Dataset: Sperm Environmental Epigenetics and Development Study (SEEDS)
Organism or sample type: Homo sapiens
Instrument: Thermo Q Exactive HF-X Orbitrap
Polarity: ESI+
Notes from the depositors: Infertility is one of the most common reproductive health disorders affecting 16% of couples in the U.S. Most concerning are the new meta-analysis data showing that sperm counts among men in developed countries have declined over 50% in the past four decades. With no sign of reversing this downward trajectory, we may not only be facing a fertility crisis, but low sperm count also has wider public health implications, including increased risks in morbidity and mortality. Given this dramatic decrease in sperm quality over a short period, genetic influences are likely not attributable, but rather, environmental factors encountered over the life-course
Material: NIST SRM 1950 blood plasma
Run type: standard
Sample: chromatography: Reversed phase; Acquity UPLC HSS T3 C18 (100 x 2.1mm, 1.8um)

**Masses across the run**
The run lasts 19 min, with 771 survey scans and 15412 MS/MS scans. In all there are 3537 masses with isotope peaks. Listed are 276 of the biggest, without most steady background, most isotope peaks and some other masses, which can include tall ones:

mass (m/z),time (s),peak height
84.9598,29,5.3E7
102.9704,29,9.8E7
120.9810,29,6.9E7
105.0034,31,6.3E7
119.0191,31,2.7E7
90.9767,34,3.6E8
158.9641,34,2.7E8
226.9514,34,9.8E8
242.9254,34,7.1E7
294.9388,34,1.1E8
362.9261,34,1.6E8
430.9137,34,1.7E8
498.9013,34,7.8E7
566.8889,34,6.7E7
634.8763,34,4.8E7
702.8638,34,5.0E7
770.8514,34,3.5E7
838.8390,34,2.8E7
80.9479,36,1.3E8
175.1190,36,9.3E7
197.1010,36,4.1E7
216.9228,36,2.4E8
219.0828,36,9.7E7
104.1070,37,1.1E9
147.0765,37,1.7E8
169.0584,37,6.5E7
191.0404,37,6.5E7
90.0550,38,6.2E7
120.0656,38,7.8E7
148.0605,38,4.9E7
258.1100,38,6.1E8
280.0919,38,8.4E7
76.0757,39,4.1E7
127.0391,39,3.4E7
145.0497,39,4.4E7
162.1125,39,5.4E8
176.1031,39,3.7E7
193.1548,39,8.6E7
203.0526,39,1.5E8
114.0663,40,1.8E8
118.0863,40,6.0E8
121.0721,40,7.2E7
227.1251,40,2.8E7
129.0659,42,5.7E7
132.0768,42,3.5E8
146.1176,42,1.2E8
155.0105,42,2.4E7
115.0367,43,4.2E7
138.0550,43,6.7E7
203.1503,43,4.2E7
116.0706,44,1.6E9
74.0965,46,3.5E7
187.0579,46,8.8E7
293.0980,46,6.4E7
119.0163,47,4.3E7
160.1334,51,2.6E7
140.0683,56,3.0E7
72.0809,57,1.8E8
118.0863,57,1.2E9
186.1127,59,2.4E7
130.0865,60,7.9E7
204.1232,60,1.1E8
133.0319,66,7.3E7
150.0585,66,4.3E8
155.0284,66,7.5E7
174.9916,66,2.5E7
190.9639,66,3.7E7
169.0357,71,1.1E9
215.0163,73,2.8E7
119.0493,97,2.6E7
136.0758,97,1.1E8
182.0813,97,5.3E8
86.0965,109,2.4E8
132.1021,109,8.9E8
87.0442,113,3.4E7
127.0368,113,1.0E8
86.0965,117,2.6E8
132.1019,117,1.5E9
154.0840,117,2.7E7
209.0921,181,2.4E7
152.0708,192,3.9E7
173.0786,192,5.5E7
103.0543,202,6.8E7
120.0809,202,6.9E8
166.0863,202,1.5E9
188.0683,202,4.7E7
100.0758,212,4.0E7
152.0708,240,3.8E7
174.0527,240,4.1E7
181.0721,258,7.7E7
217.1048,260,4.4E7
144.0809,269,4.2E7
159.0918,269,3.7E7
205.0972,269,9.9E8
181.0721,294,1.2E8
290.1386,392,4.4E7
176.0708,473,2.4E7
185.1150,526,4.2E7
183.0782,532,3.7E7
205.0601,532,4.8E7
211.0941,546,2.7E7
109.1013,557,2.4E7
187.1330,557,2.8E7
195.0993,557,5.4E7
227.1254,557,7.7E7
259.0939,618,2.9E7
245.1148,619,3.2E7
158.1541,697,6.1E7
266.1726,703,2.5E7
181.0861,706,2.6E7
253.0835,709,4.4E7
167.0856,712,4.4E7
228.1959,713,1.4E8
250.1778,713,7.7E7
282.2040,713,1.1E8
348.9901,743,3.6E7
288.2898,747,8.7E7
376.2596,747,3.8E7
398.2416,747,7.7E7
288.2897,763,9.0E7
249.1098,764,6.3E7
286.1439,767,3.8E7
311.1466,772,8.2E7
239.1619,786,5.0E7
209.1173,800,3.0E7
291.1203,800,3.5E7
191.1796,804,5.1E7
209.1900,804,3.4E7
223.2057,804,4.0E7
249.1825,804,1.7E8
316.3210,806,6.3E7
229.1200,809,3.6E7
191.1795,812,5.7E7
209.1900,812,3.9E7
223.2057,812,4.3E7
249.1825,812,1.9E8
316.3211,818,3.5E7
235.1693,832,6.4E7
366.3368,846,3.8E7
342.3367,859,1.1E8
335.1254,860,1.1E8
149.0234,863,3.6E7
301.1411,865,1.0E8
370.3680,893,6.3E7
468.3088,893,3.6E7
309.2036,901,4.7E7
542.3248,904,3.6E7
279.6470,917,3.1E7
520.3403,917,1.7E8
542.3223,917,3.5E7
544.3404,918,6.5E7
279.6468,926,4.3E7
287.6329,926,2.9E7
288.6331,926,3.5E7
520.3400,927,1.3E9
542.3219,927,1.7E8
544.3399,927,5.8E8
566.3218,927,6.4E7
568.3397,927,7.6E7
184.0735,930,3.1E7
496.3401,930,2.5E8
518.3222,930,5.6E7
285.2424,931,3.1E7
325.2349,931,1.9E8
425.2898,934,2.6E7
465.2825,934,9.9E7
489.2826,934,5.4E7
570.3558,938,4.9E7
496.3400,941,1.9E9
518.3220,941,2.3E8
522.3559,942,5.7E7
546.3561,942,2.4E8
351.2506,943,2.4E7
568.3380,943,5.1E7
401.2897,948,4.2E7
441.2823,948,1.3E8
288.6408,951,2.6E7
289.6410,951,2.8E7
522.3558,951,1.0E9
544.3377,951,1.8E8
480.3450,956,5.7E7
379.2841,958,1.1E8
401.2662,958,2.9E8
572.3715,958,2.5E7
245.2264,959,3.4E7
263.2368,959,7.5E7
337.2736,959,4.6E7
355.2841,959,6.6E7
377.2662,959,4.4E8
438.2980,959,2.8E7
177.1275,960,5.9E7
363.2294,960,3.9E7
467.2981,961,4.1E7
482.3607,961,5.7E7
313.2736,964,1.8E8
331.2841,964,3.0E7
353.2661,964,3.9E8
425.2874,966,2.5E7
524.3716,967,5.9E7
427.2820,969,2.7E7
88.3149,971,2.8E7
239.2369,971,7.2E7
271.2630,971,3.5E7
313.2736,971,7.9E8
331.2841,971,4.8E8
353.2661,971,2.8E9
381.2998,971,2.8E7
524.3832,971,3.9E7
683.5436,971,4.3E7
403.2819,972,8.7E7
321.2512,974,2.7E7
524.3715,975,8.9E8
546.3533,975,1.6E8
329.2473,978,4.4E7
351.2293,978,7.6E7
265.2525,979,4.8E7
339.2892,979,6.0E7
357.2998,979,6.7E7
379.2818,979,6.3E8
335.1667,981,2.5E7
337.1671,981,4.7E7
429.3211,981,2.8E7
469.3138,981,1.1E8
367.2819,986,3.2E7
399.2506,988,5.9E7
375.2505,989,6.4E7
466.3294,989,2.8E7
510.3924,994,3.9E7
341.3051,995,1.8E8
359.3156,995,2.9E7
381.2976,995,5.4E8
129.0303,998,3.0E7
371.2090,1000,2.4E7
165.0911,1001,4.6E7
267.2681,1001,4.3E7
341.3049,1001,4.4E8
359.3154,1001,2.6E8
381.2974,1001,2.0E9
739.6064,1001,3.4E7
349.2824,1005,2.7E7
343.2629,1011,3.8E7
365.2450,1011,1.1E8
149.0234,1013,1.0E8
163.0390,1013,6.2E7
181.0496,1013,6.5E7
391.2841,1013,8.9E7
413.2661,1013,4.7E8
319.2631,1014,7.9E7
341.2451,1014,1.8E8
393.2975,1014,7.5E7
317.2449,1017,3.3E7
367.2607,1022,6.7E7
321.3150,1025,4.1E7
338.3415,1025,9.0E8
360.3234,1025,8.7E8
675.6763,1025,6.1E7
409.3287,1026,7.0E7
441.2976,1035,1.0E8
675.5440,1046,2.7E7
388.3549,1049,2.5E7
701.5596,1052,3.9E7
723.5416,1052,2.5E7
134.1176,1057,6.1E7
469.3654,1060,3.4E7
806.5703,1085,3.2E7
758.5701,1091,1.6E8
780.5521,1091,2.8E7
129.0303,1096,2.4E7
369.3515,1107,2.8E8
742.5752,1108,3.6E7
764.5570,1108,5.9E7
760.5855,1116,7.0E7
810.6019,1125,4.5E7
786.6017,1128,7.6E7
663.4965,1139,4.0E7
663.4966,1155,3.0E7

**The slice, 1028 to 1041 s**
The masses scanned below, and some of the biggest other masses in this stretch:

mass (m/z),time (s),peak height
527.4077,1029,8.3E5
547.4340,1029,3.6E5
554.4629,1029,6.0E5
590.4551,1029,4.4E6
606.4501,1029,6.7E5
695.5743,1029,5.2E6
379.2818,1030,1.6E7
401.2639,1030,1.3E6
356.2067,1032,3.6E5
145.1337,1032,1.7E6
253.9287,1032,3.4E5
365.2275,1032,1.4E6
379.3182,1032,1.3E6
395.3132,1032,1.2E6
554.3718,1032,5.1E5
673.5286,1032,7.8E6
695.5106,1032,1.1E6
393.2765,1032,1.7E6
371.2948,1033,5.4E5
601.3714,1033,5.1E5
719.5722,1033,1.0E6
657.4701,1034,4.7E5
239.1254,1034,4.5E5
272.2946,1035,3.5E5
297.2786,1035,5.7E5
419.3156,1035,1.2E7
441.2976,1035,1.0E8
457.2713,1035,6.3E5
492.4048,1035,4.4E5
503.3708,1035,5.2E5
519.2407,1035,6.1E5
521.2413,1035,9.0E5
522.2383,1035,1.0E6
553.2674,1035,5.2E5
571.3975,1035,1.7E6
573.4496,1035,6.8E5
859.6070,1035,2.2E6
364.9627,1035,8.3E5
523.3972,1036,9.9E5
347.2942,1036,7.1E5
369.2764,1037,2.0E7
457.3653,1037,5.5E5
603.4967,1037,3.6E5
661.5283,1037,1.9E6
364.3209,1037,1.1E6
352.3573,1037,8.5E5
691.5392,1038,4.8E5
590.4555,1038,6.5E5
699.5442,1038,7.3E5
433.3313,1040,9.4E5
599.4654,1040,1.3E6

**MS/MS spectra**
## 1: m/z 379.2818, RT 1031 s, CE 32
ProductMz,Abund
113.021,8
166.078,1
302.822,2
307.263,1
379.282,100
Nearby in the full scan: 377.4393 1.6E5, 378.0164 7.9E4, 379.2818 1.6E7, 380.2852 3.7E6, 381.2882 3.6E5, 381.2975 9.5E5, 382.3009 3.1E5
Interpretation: Tentative composition C21H40NaO4+.
Fragment ions: 113.021 C3H6NaO3+; 307.263 C20H35O2+; 379.282 precursor

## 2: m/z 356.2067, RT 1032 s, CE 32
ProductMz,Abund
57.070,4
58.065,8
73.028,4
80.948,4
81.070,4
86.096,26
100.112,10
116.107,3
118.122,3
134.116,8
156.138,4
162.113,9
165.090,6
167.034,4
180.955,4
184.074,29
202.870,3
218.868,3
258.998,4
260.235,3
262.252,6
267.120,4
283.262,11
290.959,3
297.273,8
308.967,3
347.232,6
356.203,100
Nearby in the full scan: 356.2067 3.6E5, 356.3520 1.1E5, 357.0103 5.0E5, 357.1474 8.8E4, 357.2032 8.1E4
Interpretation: Fragments with one fitting formula: 162.113 C7H16NO3+, 156.138 C9H18NO+, 116.107 C6H14NO+, 100.112 C6H14N+, 86.096 C5H12N+, 81.070 C6H9+, 73.028 C3H5O2+, 58.065 C3H8N+, 57.070 C4H9+.

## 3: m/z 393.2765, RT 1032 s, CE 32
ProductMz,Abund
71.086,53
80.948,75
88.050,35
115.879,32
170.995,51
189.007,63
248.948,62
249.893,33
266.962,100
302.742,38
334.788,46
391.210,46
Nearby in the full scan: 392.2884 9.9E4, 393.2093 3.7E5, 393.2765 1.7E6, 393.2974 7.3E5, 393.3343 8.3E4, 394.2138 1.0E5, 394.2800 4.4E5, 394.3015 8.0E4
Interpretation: Tentative composition C22H42KO3+. This ion alone may not settle the call.

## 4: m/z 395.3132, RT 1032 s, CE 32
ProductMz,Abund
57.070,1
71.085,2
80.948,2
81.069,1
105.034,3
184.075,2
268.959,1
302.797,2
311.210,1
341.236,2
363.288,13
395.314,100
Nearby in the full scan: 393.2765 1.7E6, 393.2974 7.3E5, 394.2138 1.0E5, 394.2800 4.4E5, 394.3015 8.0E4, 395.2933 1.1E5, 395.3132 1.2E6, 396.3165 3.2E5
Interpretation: Mass differences fit CH4O to 363.288. Fragments with one fitting formula: 57.070 C4H9+.

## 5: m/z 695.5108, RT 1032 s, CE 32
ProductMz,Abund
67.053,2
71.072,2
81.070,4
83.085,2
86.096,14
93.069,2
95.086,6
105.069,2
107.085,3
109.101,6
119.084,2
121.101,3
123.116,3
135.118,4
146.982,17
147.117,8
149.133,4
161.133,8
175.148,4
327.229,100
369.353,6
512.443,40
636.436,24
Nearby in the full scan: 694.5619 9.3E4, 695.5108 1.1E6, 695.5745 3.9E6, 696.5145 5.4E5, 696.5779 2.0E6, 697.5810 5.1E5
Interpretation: Probably SM 32:2;O2, C37H73N2O6P, as [M+Na]+. The spectrum may be mixed.
Fragment ions: 81.070 C6H9+; 86.096 C5H12N+; 95.086 C7H11+; 109.101 C8H13+; 135.118 C10H15+; 146.982 C2H5NaO4P+; 147.117 C11H15+; 149.133 C11H17+; 161.133 C12H17+; 369.353 C27H45+; 512.443 C32H59NNaO2+; 636.436 C34H64NNaO6P+ (loss of C3H9N)

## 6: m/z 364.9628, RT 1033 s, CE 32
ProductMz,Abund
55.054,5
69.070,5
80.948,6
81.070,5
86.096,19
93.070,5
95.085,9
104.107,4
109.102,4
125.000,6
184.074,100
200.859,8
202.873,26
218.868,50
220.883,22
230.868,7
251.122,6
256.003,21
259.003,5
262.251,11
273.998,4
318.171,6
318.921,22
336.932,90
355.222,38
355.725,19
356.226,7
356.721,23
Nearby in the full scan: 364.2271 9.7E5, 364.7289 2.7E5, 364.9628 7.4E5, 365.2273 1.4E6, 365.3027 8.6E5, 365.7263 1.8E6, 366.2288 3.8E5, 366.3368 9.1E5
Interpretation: Likely inorganic or metal-containing ion. The spectrum may be mixed.

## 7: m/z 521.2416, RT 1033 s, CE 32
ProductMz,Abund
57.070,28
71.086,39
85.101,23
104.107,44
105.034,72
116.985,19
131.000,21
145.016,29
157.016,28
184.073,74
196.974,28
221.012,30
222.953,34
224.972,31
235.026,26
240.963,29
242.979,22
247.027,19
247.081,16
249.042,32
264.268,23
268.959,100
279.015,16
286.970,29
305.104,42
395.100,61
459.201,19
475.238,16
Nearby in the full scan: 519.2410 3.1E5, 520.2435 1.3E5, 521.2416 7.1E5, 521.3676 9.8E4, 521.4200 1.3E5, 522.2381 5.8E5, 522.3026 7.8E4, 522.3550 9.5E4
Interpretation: Fragments with one fitting formula: 104.107 C5H14NO+, 85.101 C6H13+, 71.086 C5H11+, 57.070 C4H9+. Possible markers: 104.107 (choline).

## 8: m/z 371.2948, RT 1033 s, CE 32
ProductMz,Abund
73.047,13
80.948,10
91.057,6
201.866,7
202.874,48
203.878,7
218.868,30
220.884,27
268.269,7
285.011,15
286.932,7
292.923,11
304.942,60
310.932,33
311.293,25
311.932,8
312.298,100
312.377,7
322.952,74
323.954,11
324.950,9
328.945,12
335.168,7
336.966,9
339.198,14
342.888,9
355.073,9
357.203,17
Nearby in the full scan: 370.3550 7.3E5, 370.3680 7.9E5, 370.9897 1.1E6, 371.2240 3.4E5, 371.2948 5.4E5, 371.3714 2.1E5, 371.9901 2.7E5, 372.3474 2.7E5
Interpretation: Not annotated. The spectrum may be mixed.

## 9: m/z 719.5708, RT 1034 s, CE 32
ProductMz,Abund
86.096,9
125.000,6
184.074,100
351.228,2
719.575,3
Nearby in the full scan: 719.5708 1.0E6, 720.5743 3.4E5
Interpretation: Likely formula C39H79N2O7P ([M+H]+, ion C39H80N2O7P+).
Fragment ions: 86.096 C5H12N+; 125.000 C2H6O4P+; 184.074 C5H15NO4P+; 719.575 precursor

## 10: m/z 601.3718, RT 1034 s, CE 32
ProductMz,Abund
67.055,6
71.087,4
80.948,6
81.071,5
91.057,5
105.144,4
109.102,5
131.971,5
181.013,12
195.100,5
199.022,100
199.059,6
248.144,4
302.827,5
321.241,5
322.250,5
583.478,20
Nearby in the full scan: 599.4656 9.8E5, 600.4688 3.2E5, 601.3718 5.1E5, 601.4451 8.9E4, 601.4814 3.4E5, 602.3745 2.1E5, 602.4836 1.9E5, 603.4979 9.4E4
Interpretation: Tentative composition C33H54NaO8+.
Fragment ions: 67.055 C5H7+; 81.071 C6H9+; 181.013 C8H5O5+; 195.100 C9H16NaO3+; 199.022 C6H8NaO6+; 199.059 C7H12NaO5+; 321.241 C18H34NaO3+

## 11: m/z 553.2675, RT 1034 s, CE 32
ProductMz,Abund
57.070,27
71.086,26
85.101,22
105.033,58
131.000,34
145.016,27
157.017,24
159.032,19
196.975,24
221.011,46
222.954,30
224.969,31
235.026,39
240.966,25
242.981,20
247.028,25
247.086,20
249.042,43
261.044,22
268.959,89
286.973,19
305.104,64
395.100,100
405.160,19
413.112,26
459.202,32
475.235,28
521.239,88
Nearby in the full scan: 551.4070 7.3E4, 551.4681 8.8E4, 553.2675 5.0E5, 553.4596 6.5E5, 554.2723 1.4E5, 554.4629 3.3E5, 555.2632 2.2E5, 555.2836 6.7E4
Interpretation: Fragments with one fitting formula: 85.101 C6H13+, 71.086 C5H11+, 57.070 C4H9+. The spectrum may be mixed.

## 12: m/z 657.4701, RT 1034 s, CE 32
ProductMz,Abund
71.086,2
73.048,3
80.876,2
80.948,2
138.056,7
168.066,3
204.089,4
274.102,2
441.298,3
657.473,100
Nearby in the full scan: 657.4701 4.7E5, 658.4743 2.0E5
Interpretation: Fragments with one fitting formula: 168.066 C8H10NO3+, 138.056 C7H8NO2+, 71.086 C5H11+.

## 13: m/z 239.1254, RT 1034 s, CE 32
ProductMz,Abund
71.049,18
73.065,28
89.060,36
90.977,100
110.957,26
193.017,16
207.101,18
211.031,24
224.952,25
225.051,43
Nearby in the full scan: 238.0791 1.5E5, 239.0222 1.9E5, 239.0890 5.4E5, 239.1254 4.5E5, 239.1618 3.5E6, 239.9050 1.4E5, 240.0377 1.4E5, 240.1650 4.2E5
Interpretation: Fragments with one fitting formula: 89.060 C4H9O2+, 73.065 C4H9O+, 71.049 C4H7O+. Possible markers: 89.060 (polyethylene glycol unit). The spectrum may be mixed.

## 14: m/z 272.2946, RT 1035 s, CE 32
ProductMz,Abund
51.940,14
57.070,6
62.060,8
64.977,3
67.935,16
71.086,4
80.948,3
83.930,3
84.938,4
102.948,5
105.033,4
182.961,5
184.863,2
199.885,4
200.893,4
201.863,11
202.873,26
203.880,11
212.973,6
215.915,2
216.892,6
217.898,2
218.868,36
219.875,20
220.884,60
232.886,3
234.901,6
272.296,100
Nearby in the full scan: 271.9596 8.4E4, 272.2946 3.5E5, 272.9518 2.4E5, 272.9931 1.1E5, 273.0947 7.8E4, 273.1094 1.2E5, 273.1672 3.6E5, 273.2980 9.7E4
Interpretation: Likely inorganic or metal-containing ion. The spectrum may be mixed.

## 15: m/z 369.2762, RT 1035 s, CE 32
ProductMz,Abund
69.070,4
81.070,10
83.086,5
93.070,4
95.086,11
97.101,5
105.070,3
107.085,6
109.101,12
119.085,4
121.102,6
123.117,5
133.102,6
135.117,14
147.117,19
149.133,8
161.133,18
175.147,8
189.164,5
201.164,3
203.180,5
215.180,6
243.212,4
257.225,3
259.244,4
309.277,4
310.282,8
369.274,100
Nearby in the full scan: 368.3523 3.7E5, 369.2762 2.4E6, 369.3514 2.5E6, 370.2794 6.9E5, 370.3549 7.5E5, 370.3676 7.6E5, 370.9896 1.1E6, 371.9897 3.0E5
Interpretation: Ranked ion formulas (unconfirmed): C23H38NaO2+, score 0.26. Fragments with one fitting formula: 161.133 C12H17+, 149.133 C11H17+, 147.117 C11H15+, 135.117 C10H15+, 123.117 C9H15+, 121.102 C9H13+, 119.085 C9H11+, 109.101 C8H13+, 107.085 C8H11+, 105.070 C8H9+, 97.101 C7H13+, 95.086 C7H11+, 93.070 C7H9+, 83.086 C6H11+, 81.070 C6H9+, 69.070 C5H9+. The spectrum may be mixed.

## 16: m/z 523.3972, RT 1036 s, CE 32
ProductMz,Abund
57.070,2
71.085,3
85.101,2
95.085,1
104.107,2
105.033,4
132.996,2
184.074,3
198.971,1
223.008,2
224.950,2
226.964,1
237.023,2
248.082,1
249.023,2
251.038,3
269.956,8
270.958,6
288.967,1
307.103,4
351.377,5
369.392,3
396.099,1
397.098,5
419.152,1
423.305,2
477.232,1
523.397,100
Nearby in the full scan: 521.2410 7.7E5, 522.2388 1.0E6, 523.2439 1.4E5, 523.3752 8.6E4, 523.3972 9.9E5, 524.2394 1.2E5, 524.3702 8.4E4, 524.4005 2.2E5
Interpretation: Fragments with one fitting formula: 104.107 C5H14NO+, 85.101 C6H13+, 71.085 C5H11+, 57.070 C4H9+. Possible markers: 104.107 (choline).

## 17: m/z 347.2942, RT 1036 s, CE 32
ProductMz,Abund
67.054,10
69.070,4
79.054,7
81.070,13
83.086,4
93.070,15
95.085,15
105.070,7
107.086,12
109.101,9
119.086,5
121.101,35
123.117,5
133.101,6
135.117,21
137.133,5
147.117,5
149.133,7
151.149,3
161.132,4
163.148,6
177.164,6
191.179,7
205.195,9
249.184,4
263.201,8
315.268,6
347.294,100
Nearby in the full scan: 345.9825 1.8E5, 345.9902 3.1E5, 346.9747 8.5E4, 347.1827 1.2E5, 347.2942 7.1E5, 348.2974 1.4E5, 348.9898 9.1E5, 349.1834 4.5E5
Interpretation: Tentatively the lipid FA 23:4 (C23H38O2, [M+H]+).
Fragment ions: 67.054 C5H7+; 69.070 C5H9+; 79.054 C6H7+; 81.070 C6H9+; 83.086 C6H11+; 93.070 C7H9+; 95.085 C7H11+; 105.070 C8H9+; 107.086 C8H11+; 109.101 C8H13+; 119.086 C9H11+; 121.101 C9H13+; 123.117 C9H15+; 133.101 C10H13+; 135.117 C10H15+; 137.133 C10H17+; 147.117 C11H15+; 149.133 C11H17+; 151.149 C11H19+; 161.132 C12H17+; 163.148 C12H19+; 177.164 C13H21+; 191.179 C14H23+; 205.195 C15H25+; 249.184 C16H25O2+ (loss of C7H14); 263.201 C17H27O2+ (loss of C6H12); 315.268 C22H35O+ (loss of CH4O); 347.294 precursor

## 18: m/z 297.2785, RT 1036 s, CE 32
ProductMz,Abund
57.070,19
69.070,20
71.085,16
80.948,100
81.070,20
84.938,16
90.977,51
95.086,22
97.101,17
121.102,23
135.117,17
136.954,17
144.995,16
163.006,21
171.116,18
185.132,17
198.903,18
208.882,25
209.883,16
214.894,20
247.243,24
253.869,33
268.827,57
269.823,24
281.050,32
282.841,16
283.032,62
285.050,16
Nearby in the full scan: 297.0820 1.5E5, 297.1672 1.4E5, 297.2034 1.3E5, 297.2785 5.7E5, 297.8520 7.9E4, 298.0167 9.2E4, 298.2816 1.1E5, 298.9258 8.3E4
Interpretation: Tentative composition C19H37O2+. Much of the strong signal is not assigned to this ion. The spectrum may be mixed.

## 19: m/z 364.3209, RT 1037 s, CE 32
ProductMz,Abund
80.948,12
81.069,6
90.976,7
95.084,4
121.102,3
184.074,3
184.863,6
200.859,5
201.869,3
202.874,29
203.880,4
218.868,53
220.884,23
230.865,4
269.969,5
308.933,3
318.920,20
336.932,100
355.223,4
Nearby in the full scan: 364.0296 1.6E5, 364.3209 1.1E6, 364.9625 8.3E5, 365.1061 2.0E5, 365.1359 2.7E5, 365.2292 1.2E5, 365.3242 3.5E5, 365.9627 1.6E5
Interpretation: Tentative composition C23H42NO2+. Much of the strong signal is not assigned to this ion.

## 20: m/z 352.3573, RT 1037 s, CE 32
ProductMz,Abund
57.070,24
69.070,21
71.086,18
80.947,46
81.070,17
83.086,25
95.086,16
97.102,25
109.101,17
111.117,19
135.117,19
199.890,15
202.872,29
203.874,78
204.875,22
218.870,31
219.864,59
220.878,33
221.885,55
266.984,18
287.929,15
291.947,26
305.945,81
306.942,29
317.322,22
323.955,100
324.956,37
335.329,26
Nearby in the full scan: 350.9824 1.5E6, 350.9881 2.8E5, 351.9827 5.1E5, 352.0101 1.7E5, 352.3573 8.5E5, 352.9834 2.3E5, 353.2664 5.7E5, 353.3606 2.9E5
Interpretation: Fragments with one fitting formula: 135.117 C10H15+, 111.117 C8H15+, 109.101 C8H13+, 97.102 C7H13+, 95.086 C7H11+, 83.086 C6H11+, 81.070 C6H9+, 71.086 C5H11+, 69.070 C5H9+, 57.070 C4H9+. The spectrum may be mixed.

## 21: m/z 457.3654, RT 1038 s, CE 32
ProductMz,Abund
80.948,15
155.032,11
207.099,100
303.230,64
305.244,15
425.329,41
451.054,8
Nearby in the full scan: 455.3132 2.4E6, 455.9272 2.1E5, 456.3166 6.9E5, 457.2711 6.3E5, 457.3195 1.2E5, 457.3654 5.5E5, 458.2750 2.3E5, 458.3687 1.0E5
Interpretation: Not annotated. The spectrum may be mixed.

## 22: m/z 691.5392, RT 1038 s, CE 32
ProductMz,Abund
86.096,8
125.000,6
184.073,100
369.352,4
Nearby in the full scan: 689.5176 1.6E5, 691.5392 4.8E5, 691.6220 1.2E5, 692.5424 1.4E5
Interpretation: Likely formula C37H75N2O7P ([M+H]+, ion C37H76N2O7P+).
Fragment ions: 86.096 C5H12N+; 125.000 C2H6O4P+; 184.073 C5H15NO4P+; 369.352 C27H45+

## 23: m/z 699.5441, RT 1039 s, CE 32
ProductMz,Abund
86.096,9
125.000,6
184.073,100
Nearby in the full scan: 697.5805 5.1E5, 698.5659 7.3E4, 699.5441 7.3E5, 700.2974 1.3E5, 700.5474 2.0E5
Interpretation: Likely formula C39H75N2O6P ([M+H]+, ion C39H76N2O6P+).
Fragment ions: 86.096 C5H12N+; 125.000 C2H6O4P+; 184.073 C5H15NO4P+

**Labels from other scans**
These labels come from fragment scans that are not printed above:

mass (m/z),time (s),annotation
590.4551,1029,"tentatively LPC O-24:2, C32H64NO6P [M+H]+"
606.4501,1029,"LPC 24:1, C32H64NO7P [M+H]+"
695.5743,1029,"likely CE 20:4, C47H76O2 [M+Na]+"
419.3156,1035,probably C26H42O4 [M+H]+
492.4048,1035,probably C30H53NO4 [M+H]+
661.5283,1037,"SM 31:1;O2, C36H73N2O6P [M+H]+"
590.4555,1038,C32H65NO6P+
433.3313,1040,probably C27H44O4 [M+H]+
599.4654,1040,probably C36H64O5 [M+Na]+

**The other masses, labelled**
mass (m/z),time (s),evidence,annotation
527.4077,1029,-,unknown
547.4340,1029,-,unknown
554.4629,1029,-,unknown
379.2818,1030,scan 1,tentatively C21H40NaO4+
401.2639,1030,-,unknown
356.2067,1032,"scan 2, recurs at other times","unknown (perhaps background, or a peak's tail)"
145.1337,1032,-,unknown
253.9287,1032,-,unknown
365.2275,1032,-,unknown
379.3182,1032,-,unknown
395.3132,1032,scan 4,unknown
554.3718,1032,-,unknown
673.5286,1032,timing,probably [M+H]+ of the molecule that gives 695.5106 (likely SM 32:2;O2)
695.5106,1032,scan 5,"likely SM 32:2;O2, C37H73N2O6P [M+Na]+ (the spectrum may be mixed)"
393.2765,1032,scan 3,tentatively C22H42KO3+
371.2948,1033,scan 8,unknown
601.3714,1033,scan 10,tentatively C33H54NaO8+
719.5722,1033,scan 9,probably C39H79N2O7P [M+H]+
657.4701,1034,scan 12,unknown
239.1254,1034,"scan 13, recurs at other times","unknown (perhaps background, or a peak's tail)"
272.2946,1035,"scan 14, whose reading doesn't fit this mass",unknown
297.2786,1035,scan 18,tentatively C19H37O2+ (the spectrum may be mixed)
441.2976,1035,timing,probably [M+Na]+ of the molecule that gives 419.3156 (C26H42O4)
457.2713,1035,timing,probably [M+K]+ of the molecule that gives 419.3156 (C26H42O4)
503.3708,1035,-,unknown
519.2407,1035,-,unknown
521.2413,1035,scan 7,unknown
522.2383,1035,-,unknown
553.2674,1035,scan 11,unknown
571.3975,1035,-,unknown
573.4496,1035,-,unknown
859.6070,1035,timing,probably [2M+Na]+ of the molecule that gives 419.3156 (C26H42O4)
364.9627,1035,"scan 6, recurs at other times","probably an inorganic or metal-containing ion (perhaps background, or a peak's tail)"
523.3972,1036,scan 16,unknown
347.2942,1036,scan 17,"tentatively FA 23:4, C23H38O2 [M+H]+"
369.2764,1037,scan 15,unknown
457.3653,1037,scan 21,unknown
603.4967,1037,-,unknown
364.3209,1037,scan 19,tentatively C23H42NO2+ (the spectrum may be mixed)
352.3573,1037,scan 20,unknown
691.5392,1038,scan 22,probably C37H75N2O7P [M+H]+
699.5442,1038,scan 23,probably C39H75N2O6P [M+H]+

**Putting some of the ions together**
- At 1032 s, 2 masses probably come from one molecule, likely SM 32:2;O2 (C37H73N2O6P): 695.5106 [M+Na]+ and 673.5286 [M+H]+.
- At 1035 s, 4 masses probably come from one molecule, C26H42O4: 419.3156 [M+H]+, 441.2976 [M+Na]+, 457.2713 [M+K]+ and 859.6070 [2M+Na]+.